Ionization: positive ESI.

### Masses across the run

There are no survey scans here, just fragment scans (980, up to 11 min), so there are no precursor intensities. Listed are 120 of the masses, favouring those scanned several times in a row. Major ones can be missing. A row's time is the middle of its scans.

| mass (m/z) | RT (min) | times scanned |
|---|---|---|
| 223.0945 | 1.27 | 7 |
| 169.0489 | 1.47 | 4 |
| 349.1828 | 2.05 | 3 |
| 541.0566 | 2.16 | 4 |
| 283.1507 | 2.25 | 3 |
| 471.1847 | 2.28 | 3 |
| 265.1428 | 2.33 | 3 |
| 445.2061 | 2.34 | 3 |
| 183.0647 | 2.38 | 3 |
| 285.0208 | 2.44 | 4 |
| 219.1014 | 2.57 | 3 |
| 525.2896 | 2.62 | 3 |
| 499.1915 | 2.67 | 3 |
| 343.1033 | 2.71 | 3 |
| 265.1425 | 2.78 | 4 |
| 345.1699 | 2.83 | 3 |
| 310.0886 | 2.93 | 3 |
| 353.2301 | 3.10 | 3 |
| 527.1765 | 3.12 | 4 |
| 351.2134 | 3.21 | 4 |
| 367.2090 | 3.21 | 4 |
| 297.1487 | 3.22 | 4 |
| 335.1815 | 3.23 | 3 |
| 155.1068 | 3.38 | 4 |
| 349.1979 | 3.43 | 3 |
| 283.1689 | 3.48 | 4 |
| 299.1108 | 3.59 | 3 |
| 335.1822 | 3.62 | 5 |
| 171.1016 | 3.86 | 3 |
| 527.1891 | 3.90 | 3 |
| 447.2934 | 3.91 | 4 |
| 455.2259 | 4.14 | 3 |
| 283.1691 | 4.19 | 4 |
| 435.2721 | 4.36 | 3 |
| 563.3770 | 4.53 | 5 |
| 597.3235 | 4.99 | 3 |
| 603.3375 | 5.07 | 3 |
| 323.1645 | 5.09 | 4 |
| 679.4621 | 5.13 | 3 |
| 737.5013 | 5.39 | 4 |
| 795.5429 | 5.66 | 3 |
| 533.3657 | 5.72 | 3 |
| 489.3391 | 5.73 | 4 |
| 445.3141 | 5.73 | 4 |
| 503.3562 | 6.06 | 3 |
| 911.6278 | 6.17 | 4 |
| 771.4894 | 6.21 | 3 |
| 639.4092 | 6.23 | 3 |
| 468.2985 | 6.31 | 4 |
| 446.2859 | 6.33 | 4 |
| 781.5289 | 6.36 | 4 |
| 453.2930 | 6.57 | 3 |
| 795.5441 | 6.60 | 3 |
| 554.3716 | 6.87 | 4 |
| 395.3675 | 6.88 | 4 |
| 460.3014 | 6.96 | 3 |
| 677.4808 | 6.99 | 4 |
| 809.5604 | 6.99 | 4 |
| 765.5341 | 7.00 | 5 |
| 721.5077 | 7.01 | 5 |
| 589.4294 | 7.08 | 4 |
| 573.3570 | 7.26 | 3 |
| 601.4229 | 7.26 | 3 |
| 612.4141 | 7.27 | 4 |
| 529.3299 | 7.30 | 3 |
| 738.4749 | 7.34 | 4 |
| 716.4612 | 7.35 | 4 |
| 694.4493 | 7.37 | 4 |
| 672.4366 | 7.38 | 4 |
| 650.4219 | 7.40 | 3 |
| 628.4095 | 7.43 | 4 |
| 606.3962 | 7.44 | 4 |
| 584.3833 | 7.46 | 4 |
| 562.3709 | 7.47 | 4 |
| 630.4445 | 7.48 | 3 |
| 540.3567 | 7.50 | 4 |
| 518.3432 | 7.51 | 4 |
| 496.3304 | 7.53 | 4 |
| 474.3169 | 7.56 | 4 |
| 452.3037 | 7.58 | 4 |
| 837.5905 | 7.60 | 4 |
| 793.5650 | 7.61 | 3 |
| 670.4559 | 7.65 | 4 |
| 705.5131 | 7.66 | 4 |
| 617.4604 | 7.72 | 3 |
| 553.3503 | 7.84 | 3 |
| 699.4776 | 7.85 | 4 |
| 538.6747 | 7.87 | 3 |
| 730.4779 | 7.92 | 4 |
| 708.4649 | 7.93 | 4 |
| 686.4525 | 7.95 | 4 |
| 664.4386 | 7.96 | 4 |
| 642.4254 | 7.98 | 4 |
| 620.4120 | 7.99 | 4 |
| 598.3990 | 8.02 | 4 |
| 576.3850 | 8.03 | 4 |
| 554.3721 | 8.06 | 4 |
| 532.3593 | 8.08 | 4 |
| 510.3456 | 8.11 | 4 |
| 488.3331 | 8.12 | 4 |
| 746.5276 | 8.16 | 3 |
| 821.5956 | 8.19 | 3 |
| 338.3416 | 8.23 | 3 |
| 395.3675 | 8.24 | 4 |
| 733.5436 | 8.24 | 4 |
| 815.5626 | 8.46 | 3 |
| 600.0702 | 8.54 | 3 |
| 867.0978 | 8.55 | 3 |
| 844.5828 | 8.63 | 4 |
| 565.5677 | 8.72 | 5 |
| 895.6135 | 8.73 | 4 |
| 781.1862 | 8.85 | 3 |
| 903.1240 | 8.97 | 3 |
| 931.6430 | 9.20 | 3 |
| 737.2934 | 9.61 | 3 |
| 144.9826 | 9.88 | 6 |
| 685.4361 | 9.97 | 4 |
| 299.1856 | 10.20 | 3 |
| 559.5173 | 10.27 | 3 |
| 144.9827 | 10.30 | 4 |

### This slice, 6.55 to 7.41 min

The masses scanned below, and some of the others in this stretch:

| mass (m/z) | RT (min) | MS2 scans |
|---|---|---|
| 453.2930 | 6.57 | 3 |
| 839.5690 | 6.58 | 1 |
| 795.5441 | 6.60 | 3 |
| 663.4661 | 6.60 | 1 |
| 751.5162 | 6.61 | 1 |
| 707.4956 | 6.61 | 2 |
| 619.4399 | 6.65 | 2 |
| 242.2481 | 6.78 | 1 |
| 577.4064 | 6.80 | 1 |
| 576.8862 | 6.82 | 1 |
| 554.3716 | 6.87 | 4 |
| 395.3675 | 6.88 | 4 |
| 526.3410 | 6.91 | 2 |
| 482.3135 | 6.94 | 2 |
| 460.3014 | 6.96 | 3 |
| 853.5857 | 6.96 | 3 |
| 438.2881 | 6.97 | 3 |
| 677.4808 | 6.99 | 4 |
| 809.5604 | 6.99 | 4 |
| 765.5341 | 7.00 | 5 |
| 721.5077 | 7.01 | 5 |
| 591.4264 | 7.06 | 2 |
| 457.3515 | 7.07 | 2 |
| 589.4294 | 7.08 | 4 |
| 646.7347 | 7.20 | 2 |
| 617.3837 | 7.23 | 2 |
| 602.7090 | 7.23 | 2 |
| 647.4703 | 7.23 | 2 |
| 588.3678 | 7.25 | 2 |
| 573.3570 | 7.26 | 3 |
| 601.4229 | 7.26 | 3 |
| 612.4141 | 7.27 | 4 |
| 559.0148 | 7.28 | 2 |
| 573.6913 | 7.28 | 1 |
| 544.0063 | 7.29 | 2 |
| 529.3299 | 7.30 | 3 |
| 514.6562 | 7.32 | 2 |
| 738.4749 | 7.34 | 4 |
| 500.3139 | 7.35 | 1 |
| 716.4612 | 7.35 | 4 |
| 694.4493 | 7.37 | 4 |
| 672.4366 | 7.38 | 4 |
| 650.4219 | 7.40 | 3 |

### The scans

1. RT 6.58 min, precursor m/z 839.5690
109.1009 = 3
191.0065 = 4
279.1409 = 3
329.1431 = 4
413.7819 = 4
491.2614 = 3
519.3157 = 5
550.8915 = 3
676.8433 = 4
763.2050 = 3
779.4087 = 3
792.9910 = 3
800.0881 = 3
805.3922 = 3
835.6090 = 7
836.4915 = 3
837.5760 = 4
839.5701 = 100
Ion formula probably C41H84NaO15+. Another ion of the same compound would help confirm this.

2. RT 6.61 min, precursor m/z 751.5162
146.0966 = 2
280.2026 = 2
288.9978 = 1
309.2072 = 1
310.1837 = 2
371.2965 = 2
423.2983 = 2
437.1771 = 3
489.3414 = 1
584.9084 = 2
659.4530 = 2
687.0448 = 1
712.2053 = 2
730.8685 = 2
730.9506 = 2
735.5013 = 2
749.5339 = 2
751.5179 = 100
Ion formula probably C37H76NaO13+. Another ion of the same compound would help confirm this.

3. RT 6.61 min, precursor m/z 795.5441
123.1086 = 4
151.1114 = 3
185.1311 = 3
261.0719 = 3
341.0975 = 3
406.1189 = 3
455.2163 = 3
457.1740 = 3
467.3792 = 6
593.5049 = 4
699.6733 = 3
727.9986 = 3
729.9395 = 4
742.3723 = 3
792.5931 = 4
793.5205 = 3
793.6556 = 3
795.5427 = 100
Ion formula probably C39H80NaO14+. Another ion of the same compound would help confirm this.

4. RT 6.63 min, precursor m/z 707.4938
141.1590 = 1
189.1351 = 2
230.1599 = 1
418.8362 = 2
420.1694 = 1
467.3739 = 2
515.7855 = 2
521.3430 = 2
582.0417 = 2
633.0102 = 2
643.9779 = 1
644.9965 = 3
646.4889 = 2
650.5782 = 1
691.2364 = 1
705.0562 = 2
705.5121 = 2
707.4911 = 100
Ion formula probably C35H72NaO12+. Another ion of the same compound would help confirm this.

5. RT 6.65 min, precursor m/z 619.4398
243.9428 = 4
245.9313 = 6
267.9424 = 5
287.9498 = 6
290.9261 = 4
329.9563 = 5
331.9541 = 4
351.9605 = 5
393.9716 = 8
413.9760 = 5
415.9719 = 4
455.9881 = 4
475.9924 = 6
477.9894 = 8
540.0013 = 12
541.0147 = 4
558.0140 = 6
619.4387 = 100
Composition C31H64NaO10+; not identified further. Another ion of the same compound would help confirm this.

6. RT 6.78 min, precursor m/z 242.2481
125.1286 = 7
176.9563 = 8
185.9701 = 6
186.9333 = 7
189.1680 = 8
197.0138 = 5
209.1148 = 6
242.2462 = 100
Ion formula probably C15H32NO+. A better scan would help confirm this.

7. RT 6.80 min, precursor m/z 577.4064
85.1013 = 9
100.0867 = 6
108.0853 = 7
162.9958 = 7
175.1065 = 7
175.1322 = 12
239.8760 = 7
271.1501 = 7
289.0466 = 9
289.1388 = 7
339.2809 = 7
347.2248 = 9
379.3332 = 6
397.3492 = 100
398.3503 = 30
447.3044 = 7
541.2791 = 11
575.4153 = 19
By mass alone: 100.0867 C4H10N3+, 85.1013 C6H13+.

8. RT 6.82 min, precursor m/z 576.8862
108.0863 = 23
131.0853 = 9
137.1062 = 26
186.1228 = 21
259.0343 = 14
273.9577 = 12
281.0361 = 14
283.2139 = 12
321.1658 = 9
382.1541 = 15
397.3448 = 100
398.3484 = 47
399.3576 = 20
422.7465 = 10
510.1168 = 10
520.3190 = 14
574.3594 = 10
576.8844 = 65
By mass alone: 131.0853 C10H11+.

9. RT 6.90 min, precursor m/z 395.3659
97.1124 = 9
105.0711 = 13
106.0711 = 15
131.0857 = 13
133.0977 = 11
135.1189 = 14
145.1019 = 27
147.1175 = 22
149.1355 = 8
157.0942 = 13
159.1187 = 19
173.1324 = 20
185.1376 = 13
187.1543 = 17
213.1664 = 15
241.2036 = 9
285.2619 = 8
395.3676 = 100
Composition C29H47+; not identified further. A better scan would help confirm this.

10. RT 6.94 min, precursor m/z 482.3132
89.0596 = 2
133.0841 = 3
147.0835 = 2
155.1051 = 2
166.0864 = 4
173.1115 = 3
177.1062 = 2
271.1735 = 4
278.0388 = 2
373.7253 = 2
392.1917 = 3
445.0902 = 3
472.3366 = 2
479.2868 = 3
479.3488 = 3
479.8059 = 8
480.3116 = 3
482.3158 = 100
By mass alone: 166.0864 C9H12NO2+, 89.0596 C4H9O2+. Possible markers: 89.0596 (polyethylene glycol unit).

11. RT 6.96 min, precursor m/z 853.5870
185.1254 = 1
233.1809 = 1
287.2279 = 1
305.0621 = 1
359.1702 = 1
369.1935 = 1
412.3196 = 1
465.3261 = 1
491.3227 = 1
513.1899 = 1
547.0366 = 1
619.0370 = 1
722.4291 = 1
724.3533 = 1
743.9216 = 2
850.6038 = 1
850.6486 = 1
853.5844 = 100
Ion formula probably C42H86NaO15+. Another ion of the same compound would help confirm this.

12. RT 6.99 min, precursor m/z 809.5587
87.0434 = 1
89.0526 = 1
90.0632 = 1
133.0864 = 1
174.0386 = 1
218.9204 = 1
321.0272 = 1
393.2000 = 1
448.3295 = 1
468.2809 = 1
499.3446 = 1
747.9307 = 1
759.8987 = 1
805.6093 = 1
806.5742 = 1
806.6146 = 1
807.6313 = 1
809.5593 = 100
Ion formula probably C40H82NaO14+. Another ion of the same compound would help confirm this.

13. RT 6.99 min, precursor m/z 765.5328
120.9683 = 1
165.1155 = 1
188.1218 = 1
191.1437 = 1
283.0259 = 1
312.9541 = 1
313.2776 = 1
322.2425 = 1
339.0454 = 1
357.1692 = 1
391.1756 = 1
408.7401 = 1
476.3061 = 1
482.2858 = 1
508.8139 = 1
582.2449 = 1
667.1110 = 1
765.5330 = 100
Ion formula probably C38H78NaO13+. Another ion of the same compound would help confirm this.

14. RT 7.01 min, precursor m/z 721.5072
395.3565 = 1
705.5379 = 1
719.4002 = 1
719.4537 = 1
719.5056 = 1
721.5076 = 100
Ion formula probably C36H74NaO12+. Another ion of the same compound would help confirm this.

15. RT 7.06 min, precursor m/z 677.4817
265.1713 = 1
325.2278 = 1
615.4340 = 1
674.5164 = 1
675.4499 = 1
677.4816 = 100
Ion formula probably C34H70NaO11+. Another ion of the same compound would help confirm this.

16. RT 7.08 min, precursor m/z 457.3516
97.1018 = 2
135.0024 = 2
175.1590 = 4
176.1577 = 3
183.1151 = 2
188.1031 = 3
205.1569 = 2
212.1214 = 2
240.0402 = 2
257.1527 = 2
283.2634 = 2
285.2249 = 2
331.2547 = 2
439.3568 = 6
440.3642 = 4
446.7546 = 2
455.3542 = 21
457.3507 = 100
Ion formula probably C24H50NaO6+. Another ion of the same compound would help confirm this.

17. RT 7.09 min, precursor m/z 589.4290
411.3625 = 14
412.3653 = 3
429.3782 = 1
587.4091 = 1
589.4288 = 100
Ion formula probably C30H62NaO9+. Another ion of the same compound would help confirm this.

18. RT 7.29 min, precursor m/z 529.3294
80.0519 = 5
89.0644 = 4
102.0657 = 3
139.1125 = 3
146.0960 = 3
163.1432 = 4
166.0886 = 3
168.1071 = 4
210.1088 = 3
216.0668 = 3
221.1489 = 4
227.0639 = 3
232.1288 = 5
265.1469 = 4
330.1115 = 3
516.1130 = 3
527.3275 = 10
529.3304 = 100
By mass alone: 163.1432 C7H19N2O2+, 146.0960 C10H12N+, 102.0657 C3H8N3O+.

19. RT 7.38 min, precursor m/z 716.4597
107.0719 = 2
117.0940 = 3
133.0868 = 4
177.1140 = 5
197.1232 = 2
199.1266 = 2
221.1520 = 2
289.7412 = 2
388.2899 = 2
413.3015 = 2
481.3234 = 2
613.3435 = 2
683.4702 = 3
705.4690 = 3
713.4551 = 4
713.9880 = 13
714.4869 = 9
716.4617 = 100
Ion formula probably C34H70NO12S+. A better scan would help confirm this.

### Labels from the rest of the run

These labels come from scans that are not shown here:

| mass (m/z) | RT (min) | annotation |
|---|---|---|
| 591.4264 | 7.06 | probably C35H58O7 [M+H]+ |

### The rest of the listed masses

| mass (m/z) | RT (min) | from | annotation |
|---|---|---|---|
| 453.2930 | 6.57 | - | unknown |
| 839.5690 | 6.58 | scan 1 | tentatively C41H84NaO15+ |
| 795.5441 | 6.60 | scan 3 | tentatively C39H80NaO14+ |
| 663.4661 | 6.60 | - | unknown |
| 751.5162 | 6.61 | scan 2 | tentatively C37H76NaO13+ |
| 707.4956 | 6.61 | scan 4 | tentatively C35H72NaO12+ |
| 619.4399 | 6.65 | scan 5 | probably C31H64NaO10+ |
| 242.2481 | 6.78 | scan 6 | tentatively C15H32NO+ |
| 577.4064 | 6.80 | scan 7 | unknown |
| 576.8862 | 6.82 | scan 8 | unknown |
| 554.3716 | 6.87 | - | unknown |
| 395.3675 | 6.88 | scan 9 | probably C29H47+ |
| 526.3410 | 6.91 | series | probably an ethoxylated polymer, one of a series with steps of C2H4O |
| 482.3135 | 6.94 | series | probably an ethoxylated polymer, one of a series with steps of C2H4O |
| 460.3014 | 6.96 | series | probably an ethoxylated polymer, one of a series with steps of C2H4O |
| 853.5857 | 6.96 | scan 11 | tentatively C42H86NaO15+ |
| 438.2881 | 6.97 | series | probably an ethoxylated polymer, one of a series with steps of C2H4O |
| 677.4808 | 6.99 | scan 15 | tentatively C34H70NaO11+ |
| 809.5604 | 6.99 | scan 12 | tentatively C40H82NaO14+ |
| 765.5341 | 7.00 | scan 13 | tentatively C38H78NaO13+ |
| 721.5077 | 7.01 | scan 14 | tentatively C36H74NaO12+ |
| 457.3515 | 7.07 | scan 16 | tentatively C24H50NaO6+ |
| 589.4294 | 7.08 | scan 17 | tentatively C30H62NaO9+ |
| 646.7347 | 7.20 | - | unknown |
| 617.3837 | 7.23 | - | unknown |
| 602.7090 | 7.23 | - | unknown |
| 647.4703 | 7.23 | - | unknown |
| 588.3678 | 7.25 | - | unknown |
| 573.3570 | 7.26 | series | probably an ethoxylated polymer, one of a series with steps of C2H4O |
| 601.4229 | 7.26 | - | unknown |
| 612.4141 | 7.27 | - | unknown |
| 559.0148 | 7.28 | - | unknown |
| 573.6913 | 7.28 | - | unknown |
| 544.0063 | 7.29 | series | probably an ethoxylated polymer, one of a series with steps of C2H4O |
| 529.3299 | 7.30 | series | probably an ethoxylated polymer, one of a series with steps of C2H4O |
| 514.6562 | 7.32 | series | probably an ethoxylated polymer, one of a series with steps of C2H4O |
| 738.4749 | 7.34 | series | probably an ethoxylated polymer, one of a series with steps of C2H4O |
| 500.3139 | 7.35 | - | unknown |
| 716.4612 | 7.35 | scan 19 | tentatively C34H70NO12S+, in a PEG-type series, so probably a contaminant |
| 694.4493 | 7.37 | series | probably an ethoxylated polymer, one of a series with steps of C2H4O |
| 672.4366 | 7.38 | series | probably an ethoxylated polymer, one of a series with steps of C2H4O |
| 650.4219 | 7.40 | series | probably an ethoxylated polymer, one of a series with steps of C2H4O |